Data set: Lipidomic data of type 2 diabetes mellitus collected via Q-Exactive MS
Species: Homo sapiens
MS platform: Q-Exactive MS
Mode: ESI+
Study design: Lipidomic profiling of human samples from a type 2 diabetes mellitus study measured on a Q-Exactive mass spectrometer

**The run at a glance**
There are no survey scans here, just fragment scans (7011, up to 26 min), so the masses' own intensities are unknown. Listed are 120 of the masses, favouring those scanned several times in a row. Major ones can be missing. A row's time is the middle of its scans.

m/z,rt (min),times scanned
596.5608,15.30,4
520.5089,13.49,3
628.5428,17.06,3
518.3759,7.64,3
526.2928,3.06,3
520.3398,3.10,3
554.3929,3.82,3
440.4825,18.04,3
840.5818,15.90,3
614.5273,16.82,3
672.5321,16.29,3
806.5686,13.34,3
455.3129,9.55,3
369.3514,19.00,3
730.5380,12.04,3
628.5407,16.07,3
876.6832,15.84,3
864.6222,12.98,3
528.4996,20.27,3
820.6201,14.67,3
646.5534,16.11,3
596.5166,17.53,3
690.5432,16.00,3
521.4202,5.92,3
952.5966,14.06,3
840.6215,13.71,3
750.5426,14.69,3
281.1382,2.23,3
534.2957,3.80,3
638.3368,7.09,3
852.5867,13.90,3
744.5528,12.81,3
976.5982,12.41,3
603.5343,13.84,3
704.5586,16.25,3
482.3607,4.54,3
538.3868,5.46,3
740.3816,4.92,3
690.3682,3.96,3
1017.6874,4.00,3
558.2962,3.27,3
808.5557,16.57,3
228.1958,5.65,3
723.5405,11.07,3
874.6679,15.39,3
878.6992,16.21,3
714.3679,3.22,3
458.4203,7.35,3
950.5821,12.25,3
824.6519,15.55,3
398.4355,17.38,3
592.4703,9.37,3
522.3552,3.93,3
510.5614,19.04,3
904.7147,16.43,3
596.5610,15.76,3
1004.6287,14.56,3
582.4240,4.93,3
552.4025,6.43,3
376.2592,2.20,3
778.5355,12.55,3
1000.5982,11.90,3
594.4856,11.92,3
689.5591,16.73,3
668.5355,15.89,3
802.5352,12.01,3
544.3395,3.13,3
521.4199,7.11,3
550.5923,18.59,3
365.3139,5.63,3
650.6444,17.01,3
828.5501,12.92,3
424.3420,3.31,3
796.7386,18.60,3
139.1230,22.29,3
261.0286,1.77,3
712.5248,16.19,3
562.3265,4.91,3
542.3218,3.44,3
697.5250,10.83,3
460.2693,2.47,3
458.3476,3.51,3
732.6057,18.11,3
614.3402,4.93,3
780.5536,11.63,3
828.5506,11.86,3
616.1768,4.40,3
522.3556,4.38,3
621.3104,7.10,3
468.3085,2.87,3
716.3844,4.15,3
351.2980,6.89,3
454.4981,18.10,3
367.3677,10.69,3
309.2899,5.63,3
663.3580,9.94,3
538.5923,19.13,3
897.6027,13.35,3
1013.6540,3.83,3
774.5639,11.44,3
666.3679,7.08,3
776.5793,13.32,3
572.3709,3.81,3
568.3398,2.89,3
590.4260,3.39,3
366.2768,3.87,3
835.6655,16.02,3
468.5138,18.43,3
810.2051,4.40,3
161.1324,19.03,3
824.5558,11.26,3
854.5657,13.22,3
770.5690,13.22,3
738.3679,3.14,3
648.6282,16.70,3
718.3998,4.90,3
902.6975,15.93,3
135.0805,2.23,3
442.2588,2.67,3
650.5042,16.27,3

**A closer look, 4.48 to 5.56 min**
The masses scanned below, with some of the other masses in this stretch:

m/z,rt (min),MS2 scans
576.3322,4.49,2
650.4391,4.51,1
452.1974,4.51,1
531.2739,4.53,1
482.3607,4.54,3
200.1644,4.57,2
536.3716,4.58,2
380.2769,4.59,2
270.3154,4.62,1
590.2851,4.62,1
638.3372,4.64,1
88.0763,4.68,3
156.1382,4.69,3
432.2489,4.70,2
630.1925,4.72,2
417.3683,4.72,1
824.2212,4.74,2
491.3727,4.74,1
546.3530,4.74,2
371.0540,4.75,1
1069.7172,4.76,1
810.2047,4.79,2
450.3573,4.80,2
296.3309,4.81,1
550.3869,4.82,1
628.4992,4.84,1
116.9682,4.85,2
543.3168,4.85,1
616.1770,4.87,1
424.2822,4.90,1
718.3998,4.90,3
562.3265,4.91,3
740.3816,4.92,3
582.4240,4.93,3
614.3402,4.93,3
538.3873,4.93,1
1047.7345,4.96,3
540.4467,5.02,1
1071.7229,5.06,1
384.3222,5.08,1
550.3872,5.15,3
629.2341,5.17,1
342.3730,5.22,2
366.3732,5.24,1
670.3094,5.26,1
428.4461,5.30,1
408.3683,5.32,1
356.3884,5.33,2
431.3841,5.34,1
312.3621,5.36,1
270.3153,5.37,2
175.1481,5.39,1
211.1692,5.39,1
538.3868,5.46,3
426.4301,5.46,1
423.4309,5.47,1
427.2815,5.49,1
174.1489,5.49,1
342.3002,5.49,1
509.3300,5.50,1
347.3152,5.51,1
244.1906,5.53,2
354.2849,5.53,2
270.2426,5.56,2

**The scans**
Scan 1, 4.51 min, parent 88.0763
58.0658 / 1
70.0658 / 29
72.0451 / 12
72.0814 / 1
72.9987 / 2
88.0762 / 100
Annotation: C4H10NO+; most likely C4H9NO as [M+H]+. No structure assigned.
Peaks: 88.0762 C4H10NO+ precursor | 72.0451 C3H6NO+ (CH4 lost) | 70.0658 C4H8N+ (H2O lost)

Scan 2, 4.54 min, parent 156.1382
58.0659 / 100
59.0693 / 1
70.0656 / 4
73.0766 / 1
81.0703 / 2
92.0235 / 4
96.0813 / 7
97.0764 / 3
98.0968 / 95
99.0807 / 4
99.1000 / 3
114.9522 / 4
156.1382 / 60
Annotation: Tentatively Triacetonamine, CC1(C)CC(=O)CC(C)(C)N1 (C9H17NO, [M+H]+).
Peaks: 156.1382 C9H18NO+ precursor | 98.0968 C6H12N+ (C3H6O lost) | 96.0813 C6H10N+ (C3H8O lost) | 58.0659 C3H8N+ (C6H10O lost)
Ranked candidates for C9H17NO [M+H]+: Triacetonamine, CC1(C)CC(=O)CC(C)(C)N1 (0.66) | something else (0.34)

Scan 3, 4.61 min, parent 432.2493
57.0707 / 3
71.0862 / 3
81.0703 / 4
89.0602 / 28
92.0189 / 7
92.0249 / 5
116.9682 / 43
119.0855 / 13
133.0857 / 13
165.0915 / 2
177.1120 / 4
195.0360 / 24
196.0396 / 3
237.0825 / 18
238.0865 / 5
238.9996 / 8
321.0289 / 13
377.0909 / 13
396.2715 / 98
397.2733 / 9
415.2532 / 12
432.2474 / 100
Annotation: By mass alone: 119.0855 C9H11+, 89.0602 C4H9O2+. Commonly read as 89.0602 (polyethylene glycol unit), though other structures fit. No formula scored well. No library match.

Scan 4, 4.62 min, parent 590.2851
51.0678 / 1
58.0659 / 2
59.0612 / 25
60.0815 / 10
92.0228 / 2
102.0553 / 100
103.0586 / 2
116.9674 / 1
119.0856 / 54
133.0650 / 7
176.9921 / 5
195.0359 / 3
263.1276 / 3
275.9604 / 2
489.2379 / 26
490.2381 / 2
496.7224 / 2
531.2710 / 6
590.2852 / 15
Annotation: By mass alone: 119.0856 C9H11+, 102.0553 C4H8NO2+. No formula scored well. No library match.

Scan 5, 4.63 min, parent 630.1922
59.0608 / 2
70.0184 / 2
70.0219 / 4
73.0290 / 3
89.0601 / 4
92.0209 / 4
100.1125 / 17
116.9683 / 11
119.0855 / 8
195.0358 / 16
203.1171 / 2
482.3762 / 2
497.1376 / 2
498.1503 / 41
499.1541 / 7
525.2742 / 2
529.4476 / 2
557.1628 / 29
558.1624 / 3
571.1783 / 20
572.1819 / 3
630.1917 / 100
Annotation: Losses from the precursor: C5H8O4 to 498.1503. By mass alone: 119.0855 C9H11+, 100.1125 C6H14N+, 89.0601 C4H9O2+, 73.0290 C3H5O2+. No formula scored well. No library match.

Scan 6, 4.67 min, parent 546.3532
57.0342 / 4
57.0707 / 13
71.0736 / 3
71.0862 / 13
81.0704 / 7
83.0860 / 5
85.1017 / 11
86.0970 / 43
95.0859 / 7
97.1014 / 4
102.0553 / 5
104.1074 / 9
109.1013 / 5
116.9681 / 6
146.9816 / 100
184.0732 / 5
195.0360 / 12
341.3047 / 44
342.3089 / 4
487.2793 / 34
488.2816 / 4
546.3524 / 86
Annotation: C26H54NNaO7P+; most likely C26H54NO7P as [M+Na]+. No structure assigned. Class: Glycerophospholipids.
Peaks: 546.3524 C26H54NNaO7P+ precursor | 146.9816 C2H5NaO4P+ | 109.1013 C8H13+ | 104.1074 C5H14NO+ | 102.0553 C4H8NO2+ | 95.0859 C7H11+ | 86.0970 C5H12N+ | 85.1017 C6H13+ | 83.0860 C6H11+ | 81.0704 C6H9+ | 71.0862 C5H11+ | 57.0707 C4H9+

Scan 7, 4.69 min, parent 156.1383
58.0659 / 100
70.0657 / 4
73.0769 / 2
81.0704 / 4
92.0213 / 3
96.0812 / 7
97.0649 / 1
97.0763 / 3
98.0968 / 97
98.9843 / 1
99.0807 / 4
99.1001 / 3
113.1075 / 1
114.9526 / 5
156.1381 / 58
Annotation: Tentatively Triacetonamine, CC1(C)CC(=O)CC(C)(C)N1 (C9H17NO, [M+H]+).
Peaks: 156.1381 C9H18NO+ precursor | 99.0807 C6H11O+ (C3H7N lost) | 98.0968 C6H12N+ (C3H6O lost) | 96.0812 C6H10N+ (C3H8O lost) | 58.0659 C3H8N+ (C6H10O lost)
Ranked candidates for C9H17NO [M+H]+: Triacetonamine, CC1(C)CC(=O)CC(C)(C)N1 (0.66) | something else (0.34)

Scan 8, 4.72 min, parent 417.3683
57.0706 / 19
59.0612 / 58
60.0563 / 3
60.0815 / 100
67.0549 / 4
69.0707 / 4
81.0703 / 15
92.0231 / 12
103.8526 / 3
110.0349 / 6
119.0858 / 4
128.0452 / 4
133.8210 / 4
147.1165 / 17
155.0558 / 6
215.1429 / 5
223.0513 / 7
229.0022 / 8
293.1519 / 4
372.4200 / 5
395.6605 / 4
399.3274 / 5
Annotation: By mass alone: 110.0349 C4H4N3O+, 81.0703 C6H9+. No formula scored well. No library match.

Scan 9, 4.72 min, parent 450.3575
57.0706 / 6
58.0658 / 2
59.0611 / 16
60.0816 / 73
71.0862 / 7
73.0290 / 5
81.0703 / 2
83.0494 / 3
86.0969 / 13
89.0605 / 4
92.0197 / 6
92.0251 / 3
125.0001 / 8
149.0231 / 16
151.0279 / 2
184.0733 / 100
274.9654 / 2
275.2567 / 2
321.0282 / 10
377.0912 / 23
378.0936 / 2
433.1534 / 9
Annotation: By mass alone: 86.0969 C5H12N+, 73.0290 C3H5O2+, 71.0862 C5H11+. No formula scored well. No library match.

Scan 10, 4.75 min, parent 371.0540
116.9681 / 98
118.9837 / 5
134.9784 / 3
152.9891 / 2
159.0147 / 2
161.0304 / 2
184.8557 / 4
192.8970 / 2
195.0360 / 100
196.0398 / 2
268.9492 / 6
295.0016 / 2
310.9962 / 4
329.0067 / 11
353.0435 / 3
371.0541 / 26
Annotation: Reads as metal adduct ion.

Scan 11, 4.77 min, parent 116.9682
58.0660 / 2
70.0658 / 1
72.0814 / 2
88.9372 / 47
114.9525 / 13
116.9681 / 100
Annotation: Reads as inorganic or metal-containing ion.

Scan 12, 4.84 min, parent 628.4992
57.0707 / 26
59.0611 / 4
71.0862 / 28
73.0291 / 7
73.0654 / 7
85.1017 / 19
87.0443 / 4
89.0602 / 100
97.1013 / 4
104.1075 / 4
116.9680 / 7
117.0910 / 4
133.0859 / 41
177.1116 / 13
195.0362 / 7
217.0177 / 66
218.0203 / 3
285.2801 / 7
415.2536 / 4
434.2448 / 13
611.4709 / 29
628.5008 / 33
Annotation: C32H70NO10+; most likely C32H66O10 as [M+NH4]+. No structure assigned. Class: Organooxygen compounds.
Peaks: 628.5008 C32H70NO10+ precursor | 285.2801 C18H37O2+ | 133.0859 C6H13O3+ | 117.0910 C6H13O2+ | 97.1013 C7H13+ | 89.0602 C4H9O2+ | 87.0443 C4H7O2+ | 85.1017 C6H13+ | 73.0654 C4H9O+ | 73.0291 C3H5O2+ | 71.0862 C5H11+ | 57.0707 C4H9+

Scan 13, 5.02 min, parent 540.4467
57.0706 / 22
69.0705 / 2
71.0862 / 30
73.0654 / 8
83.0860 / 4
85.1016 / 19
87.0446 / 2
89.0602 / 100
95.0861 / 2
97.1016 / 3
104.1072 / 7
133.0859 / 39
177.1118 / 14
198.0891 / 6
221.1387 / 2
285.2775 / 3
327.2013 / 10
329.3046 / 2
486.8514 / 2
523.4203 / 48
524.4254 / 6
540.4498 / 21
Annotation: [M+NH4]+ of C28H58O8; a weak lead is CCCCCCCCCCCCCCOCCOCCOCCOCCOCCOCCOCCO or something close to it. Class: Organooxygen compounds.
Peaks: 540.4498 C28H62NO8+ precursor | 327.2013 C14H31O8+ | 85.1016 C6H13+ | 73.0654 C4H9O+ | 71.0862 C5H11+ | 57.0706 C4H9+
Ranked candidates for C28H58O8 [M+NH4]+: CCCCCCCCCCCCCCOCCOCCOCCOCCOCCOCCOCCO (0.42) | something else (0.58)

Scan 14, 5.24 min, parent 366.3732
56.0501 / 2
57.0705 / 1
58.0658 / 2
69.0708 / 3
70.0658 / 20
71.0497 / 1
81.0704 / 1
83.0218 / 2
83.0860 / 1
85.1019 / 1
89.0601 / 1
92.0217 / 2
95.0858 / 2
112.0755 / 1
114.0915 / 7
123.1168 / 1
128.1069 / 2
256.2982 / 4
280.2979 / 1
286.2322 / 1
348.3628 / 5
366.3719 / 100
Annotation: Losses from the precursor: H2O to 348.3628. By mass alone: 123.1168 C9H15+, 114.0915 C6H12NO+, 95.0858 C7H11+, 85.1019 C6H13+, 83.0860 C6H11+, 81.0704 C6H9+, 71.0497 C4H7O+, 58.0658 C3H8N+, 57.0705 C4H9+, 56.0501 C3H6N+. No formula scored well. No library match.

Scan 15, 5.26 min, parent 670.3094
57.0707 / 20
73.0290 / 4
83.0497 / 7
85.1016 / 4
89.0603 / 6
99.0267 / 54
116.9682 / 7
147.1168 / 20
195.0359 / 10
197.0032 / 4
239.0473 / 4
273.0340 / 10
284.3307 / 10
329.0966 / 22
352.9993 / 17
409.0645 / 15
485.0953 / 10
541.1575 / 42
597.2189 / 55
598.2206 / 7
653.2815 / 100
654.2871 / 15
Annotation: Best formula C27H53NO14S as [M+Na]+; not identified further.
Peaks: 653.2815 C27H50NaO14S+ (NH3 lost) | 597.2189 C23H42NaO14S+ (C4H11N lost) | 541.1575 C19H34NaO14S+ (C8H19N lost) | 485.0953 C15H26NaO14S+ (C12H27N lost) | 147.1168 C11H15+ | 99.0267 C5H7S+ | 89.0603 C4H9O2+ | 83.0497 C5H7O+ | 57.0707 C4H9+

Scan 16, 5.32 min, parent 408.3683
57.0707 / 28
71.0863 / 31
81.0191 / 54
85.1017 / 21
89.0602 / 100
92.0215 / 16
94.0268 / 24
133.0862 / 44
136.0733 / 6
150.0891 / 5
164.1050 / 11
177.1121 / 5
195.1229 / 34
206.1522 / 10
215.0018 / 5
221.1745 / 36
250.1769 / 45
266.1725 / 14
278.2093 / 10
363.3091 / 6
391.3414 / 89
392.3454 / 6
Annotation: C22H50NO5+; most likely C22H46O5 as [M+NH4]+. No structure assigned.
Peaks: 221.1745 C11H25O4+ (C11H25NO lost) | 195.1229 C8H19O5+ | 85.1017 C6H13+ | 71.0863 C5H11+ | 57.0707 C4H9+
Ranked candidates for C22H46O5 [M+NH4]+: 2-[2-[2-(2-tetradecoxyethoxy)ethoxy]ethoxy]ethanol, CCCCCCCCCCCCCCOCCOCCOCCOCCO (0.41) | something else (0.59)

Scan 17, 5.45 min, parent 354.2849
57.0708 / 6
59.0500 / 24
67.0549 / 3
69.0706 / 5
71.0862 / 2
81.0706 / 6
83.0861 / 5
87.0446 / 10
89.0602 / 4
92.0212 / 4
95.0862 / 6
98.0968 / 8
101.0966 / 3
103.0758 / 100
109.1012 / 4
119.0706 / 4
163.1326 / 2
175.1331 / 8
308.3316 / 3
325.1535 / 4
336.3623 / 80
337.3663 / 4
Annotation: C17H40NO6+; most likely C17H36O6 as [M+NH4]+. No structure assigned.
Peaks: 175.1331 C9H19O3+ | 103.0758 C5H11O2+ | 95.0862 C7H11+ | 87.0446 C4H7O2+ | 83.0861 C6H11+ | 81.0706 C6H9+ | 69.0706 C5H9+ | 59.0500 C3H7O+ | 57.0708 C4H9+
Ranked candidates for C17H36O6 [M+NH4]+: CCCCOCCOCCOCOCCOCCOCCCC (0.48) | CC(C)COCCOCCOCOCCOCCOCC(C)C (0.05) | something else (0.47)

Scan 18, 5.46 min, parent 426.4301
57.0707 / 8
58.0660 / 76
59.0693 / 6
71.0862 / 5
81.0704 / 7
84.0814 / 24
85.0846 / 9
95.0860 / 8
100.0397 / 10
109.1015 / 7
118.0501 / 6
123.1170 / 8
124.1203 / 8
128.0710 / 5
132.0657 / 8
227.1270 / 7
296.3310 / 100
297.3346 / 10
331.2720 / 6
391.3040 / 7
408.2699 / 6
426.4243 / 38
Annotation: Ion formula probably C27H56NO2+.

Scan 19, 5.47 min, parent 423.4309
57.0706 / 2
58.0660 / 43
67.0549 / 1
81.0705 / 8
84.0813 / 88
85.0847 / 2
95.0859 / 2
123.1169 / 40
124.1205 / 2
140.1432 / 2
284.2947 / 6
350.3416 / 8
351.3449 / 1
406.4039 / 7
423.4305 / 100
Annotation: [M+H]+ of C27H54N2O; probably N-(2,2,6,6-tetramethylpiperidin-4-yl)octadecanamide, CCCCCCCCCCCCCCCCCC(=O)NC1CC(C)(C)NC(C)(C)C1 or a near isomer. Class: Fatty Acyls.
Peaks: 423.4305 C27H55N2O+ precursor | 284.2947 C18H38NO+ (C9H17N lost) | 123.1169 C9H15+ | 84.0813 C5H10N+ | 81.0705 C6H9+ | 58.0660 C3H8N+

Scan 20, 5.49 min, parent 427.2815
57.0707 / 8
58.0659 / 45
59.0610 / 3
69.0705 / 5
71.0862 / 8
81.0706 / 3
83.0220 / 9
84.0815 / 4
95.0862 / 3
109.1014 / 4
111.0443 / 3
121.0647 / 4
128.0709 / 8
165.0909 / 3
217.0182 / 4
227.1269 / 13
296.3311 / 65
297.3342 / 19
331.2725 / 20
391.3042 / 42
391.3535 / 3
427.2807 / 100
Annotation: By mass alone: 128.0709 C6H10NO2+, 121.0647 C8H9O+, 109.1014 C8H13+, 95.0862 C7H11+, 84.0815 C5H10N+, 81.0706 C6H9+, 71.0862 C5H11+, 69.0705 C5H9+. No formula scored well. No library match.

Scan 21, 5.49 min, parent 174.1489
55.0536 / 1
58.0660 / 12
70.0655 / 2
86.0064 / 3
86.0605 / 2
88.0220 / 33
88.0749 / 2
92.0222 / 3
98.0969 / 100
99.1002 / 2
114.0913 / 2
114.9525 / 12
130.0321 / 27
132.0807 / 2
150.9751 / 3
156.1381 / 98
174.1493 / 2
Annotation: Ion formula C9H20NO2+; adduct and structure open.
Peaks: 174.1493 C9H20NO2+ precursor | 156.1381 C9H18NO+ (H2O lost) | 98.0969 C6H12N+ (C3H8O2 lost) | 58.0660 C3H8N+ (C6H12O2 lost)

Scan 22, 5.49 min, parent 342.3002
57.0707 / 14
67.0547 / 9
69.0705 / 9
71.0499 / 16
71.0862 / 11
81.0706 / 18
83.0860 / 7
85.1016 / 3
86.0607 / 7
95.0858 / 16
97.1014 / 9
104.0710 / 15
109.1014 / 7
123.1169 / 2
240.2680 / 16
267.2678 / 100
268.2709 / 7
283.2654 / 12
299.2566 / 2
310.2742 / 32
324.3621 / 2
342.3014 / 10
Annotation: Ion formula C20H40NO3+; adduct and structure open.

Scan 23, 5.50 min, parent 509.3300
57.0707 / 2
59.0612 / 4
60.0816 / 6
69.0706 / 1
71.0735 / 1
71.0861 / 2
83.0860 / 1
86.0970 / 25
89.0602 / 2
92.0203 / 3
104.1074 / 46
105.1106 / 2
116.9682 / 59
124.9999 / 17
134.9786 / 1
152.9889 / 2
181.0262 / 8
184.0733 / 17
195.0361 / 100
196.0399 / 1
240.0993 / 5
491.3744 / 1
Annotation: By mass alone: 104.1074 C5H14NO+, 86.0970 C5H12N+. Commonly read as 104.1074 (choline), though other structures fit. No formula scored well. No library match.

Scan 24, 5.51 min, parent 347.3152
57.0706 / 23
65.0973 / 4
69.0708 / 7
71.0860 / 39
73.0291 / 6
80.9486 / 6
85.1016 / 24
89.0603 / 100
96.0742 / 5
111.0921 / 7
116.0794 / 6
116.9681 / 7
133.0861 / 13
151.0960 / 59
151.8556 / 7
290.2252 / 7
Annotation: C20H43O4+; most likely C20H42O4 as [M+H]+. No structure assigned. Class: Organooxygen compounds.
Peaks: 151.0960 C6H15O4+ (C14H28 lost) | 85.1016 C6H13+ | 73.0291 C3H5O2+ | 71.0860 C5H11+ | 69.0708 C5H9+ | 57.0706 C4H9+
Ranked candidates for C20H42O4 [M+H]+: 2-[2-(2-tetradecoxyethoxy)ethoxy]ethanol, CCCCCCCCCCCCCCOCCOCCOCCO (0.54) | something else (0.46)

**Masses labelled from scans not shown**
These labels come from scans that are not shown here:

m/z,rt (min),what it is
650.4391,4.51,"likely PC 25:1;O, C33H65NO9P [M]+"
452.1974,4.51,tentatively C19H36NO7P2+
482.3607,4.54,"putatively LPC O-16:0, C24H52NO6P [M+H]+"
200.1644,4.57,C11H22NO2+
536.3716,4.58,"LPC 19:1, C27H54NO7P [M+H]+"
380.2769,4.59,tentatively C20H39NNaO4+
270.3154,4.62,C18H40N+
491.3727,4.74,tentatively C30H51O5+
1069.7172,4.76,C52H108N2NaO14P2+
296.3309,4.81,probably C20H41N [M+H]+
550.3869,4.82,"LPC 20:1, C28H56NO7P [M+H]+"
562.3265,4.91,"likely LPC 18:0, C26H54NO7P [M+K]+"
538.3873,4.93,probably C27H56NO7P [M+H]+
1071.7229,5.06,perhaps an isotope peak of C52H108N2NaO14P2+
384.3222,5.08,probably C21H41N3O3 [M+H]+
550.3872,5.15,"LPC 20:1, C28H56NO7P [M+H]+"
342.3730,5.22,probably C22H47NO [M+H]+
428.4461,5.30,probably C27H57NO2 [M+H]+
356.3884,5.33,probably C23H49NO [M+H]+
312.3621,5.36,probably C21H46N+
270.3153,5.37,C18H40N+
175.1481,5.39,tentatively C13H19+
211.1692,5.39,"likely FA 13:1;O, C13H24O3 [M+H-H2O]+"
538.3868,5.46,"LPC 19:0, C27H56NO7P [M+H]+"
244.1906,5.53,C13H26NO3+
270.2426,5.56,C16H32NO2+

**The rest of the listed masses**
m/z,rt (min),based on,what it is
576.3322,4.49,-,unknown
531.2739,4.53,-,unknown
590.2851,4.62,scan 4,unknown
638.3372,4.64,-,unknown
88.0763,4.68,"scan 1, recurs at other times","probably C4H9NO [M+H]+ (perhaps background, or a peak's tail)"
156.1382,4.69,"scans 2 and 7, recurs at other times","tentatively Triacetonamine, C9H17NO [M+H]+, usually a lab contaminant (perhaps background, or a peak's tail)"
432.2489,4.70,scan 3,unknown
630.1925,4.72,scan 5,unknown
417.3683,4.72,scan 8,unknown
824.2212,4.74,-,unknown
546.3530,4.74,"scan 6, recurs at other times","probably C26H54NO7P [M+Na]+ (perhaps background, or a peak's tail)"
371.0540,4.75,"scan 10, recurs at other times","probably a metal adduct ion (perhaps background, or a peak's tail)"
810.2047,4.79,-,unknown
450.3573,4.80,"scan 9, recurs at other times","unknown (perhaps background, or a peak's tail)"
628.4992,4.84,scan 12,probably C32H66O10 [M+NH4]+
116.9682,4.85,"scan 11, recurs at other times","probably an inorganic or metal-containing ion (perhaps background, or a peak's tail)"
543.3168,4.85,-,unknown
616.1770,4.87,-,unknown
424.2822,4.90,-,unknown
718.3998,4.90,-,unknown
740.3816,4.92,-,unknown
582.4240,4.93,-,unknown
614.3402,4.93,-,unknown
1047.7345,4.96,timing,probably [2M+H]+ of the molecule that gives 562.3265 (likely LPC 18:0)
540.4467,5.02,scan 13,"tentatively CCCCCCCCCCCCCCOCCOCCOCCOCCOCCOCCOCCO or an isomer, C28H58O8 [M+NH4]+, usually a lab contaminant"
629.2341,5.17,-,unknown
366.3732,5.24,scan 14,unknown
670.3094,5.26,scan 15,probably C27H53NO14S [M+Na]+
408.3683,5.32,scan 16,probably C22H46O5 [M+NH4]+
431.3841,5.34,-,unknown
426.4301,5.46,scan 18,tentatively C27H56NO2+
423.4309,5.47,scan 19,"likely N-(2,2,6,6-tetramethylpiperidin-4-yl)octadecanamide or an isomer, C27H54N2O [M+H]+, usually a lab contaminant"
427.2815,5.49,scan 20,unknown
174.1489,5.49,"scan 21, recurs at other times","C9H20NO2+ (perhaps background, or a peak's tail)"
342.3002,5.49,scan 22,probably C20H40NO3+
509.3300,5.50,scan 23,unknown
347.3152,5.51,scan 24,probably C20H42O4 [M+H]+
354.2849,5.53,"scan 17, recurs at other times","probably C17H36O6 [M+NH4]+ (perhaps background, or a peak's tail)"

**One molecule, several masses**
- At 4.91 min, 2 masses probably come from one molecule, likely LPC 18:0 (C26H54NO7P): 562.3265 [M+K]+ and 1047.7345 [2M+H]+.